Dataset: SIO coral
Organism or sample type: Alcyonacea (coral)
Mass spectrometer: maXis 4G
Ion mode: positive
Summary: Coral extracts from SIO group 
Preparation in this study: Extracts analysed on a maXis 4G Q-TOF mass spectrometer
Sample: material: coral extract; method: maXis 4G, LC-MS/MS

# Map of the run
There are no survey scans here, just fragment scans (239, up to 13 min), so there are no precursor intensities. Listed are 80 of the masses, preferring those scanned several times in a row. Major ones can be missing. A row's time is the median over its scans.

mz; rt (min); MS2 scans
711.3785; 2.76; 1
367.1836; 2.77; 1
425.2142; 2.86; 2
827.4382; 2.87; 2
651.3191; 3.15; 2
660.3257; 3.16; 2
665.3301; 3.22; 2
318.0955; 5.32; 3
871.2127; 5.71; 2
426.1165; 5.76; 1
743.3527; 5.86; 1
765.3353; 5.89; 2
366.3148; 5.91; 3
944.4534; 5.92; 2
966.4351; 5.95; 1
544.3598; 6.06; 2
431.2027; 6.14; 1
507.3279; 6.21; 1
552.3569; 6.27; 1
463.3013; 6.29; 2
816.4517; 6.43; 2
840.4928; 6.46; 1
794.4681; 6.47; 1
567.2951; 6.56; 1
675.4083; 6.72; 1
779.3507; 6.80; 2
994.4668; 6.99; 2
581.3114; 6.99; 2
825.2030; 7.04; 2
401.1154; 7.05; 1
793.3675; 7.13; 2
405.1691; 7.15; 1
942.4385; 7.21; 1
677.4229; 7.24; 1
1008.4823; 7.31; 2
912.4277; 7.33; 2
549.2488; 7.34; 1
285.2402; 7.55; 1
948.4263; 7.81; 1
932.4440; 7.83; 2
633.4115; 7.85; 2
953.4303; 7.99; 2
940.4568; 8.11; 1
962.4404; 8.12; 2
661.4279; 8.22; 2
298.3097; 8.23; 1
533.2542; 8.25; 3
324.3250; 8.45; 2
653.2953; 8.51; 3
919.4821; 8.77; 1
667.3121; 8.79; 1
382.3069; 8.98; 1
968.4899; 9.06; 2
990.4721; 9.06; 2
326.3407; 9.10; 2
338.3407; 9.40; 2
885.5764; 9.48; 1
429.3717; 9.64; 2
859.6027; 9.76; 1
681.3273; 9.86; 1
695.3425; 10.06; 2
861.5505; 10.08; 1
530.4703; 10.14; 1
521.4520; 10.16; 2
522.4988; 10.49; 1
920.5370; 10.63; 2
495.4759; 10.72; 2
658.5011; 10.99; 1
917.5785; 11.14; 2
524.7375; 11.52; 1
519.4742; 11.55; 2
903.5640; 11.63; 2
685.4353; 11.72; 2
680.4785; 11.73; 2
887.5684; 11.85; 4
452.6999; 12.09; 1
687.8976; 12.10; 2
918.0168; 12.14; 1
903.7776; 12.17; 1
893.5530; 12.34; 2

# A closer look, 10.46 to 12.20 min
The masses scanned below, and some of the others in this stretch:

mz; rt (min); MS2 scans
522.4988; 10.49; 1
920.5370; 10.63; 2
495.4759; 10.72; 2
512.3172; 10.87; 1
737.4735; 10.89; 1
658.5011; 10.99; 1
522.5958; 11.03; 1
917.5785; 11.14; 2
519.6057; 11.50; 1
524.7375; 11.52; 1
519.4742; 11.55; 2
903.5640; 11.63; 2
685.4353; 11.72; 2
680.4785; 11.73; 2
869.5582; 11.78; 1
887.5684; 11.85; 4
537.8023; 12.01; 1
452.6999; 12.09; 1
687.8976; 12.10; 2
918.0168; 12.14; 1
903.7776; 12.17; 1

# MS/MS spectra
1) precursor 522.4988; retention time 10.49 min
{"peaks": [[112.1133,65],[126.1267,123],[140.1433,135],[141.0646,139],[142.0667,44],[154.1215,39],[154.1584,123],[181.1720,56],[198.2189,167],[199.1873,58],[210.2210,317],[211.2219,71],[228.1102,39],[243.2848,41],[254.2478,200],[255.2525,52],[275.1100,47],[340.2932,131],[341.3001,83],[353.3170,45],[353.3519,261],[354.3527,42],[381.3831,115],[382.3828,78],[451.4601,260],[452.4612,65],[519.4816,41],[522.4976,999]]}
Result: By mass alone: 154.1584 C10H20N+, 141.0646 C6H9N2O2+, 140.1433 C9H18N+, 126.1267 C8H16N+. No formula scored well. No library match.

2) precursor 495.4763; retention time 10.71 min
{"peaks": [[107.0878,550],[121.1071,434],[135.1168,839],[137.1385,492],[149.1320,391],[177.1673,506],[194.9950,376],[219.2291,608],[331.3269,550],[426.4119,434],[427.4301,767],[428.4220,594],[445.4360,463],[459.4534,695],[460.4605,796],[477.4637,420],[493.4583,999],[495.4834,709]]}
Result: Tentative composition C32H63O3+.

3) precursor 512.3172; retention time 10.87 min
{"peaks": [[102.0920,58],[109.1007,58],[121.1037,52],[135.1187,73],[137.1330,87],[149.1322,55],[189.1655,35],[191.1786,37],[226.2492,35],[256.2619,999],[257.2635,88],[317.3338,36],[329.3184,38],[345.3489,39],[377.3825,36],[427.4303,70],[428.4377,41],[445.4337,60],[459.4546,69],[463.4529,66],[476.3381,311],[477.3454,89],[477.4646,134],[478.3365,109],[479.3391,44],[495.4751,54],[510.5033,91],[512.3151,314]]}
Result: Losses from the precursor: HCl to 476.3381. By mass alone: 149.1322 C11H17+, 109.1007 C8H13+. No formula scored well. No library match.

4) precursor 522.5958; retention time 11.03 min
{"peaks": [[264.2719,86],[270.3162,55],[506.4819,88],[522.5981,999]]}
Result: Tentative composition C36H76N+.

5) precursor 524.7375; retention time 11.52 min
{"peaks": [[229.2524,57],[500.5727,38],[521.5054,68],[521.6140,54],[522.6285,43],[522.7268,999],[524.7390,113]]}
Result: Reads as inorganic or metal-containing ion.

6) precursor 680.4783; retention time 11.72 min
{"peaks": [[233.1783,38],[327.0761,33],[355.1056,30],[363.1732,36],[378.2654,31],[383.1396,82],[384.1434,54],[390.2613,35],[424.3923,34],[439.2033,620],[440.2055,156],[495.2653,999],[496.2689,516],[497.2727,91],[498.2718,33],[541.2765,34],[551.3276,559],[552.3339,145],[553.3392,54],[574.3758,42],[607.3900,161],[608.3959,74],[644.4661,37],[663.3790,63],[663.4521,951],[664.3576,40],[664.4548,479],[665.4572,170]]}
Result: [M+NH4]+ of C42H63O4P, probably Tris(2,4-di-tert-butylphenyl)phosphate, CC(C)(C)c1ccc(OP(=O)(Oc2ccc(C(C)(C)C)cc2C(C)(C)C)Oc2ccc(C(C)(C)C)cc2C(C)(C)C)c(C(C)(C)C)c1. Likely class: Organic phosphoric acids and derivatives.
Structure candidates for C42H63O4P [M+NH4]+, most likely first: Tris(2,4-di-tert-butylphenyl)phosphate, CC(C)(C)c1ccc(OP(=O)(Oc2ccc(C(C)(C)C)cc2C(C)(C)C)Oc2ccc(C(C)(C)C)cc2C(C)(C)C)c(C(C)(C)C)c1 (0.83); other (0.17)
Peak assignments: m/z 383.1396 C22H24O4P+; m/z 439.2033 C26H32O4P+; m/z 495.2653 C30H40O4P+; m/z 551.3276 C34H48O4P+; m/z 607.3900 C38H56O4P+ loss of C4H11N; m/z 663.4521 C42H64O4P+ loss of NH3

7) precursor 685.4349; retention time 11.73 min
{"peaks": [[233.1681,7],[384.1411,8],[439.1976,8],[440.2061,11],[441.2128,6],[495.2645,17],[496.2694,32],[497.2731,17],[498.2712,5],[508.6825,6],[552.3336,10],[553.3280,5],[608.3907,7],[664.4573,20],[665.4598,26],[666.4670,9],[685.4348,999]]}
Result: Elutes with scan 6, and together they fit one molecule, C42H63O4P, as [M+NH4]+ there and [M+Na]+ here. [M+Na]+ of C42H63O4P, probably Tris(2,4-di-tert-butylphenyl)phosphate, CC(C)(C)c1ccc(OP(=O)(Oc2ccc(C(C)(C)C)cc2C(C)(C)C)Oc2ccc(C(C)(C)C)cc2C(C)(C)C)c(C(C)(C)C)c1.

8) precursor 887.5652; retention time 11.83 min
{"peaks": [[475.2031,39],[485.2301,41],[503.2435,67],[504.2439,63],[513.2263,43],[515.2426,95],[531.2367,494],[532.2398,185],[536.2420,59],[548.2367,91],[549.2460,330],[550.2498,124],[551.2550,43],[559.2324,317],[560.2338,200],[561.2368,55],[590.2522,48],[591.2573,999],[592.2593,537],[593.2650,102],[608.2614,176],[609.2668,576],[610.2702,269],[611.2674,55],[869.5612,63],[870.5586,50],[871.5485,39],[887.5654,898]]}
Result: Tentative composition C55H75N4O6+. This scan alone may not settle the call.
Structure candidates for C55H74N4O6 [M+H]+, most likely first: Bacteriochlorophyll B, CC=C1c2cc3[nH]c4c(c3C)C(=O)C(C(=O)OC)c4c3nc(cc4[nH]c(cc(n2)C1C)c(C(C)=O)c4C)C(C)C3CCC(=O)OCC=C(C)CCCC(C)CCCC(C)CCCC(C)C (0.24); C=Cc1c2[nH]c(c1C)C=C1NC(=C3c4[nH]c(c(C)c4C(=O)C3C(=O)OC)C=c3[nH]c(c(C=O)c3CC)=C2)C(CCC(=O)OCC=C(C)CCCC(C)CCCC(C)CCCC(C)C)C1C (0.03); other (0.73)
Peak assignments: m/z 531.2367 C33H31N4O3+; m/z 536.2420 C34H34NO5+; m/z 549.2460 C33H33N4O4+; m/z 559.2324 C34H31N4O4+; m/z 590.2522 C37H36NO6+; m/z 591.2573 C35H35N4O5+; m/z 608.2614 C35H36N4O6+•; m/z 609.2668 C35H37N4O6+; m/z 887.5654 C55H75N4O6+ precursor

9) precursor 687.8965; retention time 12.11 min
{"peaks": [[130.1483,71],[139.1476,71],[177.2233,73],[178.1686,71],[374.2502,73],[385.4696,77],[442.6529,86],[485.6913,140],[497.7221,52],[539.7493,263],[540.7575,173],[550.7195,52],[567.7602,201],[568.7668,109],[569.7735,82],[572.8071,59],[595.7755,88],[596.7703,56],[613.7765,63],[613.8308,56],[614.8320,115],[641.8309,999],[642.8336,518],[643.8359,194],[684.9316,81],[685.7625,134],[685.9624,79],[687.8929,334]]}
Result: Reads as inorganic or metal-containing ion.

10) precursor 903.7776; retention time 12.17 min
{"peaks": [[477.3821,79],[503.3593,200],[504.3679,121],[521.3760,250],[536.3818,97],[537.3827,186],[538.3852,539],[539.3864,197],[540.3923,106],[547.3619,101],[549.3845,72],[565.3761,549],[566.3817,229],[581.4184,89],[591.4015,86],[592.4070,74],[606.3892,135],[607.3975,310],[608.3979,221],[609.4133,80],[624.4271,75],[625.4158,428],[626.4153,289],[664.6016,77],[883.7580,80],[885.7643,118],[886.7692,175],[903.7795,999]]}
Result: Tentative composition C60H103O5+. This scan alone may not settle the call. Some main peaks are unassigned, so the spectrum may be mixed.

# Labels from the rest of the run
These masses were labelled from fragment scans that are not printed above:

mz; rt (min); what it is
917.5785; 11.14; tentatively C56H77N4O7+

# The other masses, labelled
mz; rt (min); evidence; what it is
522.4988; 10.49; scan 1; not assigned
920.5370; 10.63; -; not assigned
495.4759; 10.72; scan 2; tentatively C32H63O3+
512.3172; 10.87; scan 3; not assigned
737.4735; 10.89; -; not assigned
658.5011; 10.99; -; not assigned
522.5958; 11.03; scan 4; tentatively C36H76N+
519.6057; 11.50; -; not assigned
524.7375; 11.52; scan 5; probably an inorganic or metal-containing ion
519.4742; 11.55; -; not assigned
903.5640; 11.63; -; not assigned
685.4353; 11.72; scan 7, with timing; probably [M+Na]+ of the molecule that gives 680.4785 (likely Tris(2,4-di-tert-butylphenyl)phosphate), usually a lab contaminant
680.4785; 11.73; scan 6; likely Tris(2,4-di-tert-butylphenyl)phosphate, C42H63O4P [M+NH4]+, usually a lab contaminant
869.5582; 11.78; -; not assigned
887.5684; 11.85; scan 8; tentatively C55H75N4O6+
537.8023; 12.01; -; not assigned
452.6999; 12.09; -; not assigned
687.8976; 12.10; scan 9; probably an inorganic or metal-containing ion
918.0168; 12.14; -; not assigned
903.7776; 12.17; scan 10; tentatively C60H103O5+ (the spectrum may be mixed)

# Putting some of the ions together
- At 11.73 min, 2 masses probably come from one molecule, likely Tris(2,4-di-tert-butylphenyl)phosphate (C42H63O4P), usually a lab contaminant: 680.4785 [M+NH4]+ and 685.4353 [M+Na]+.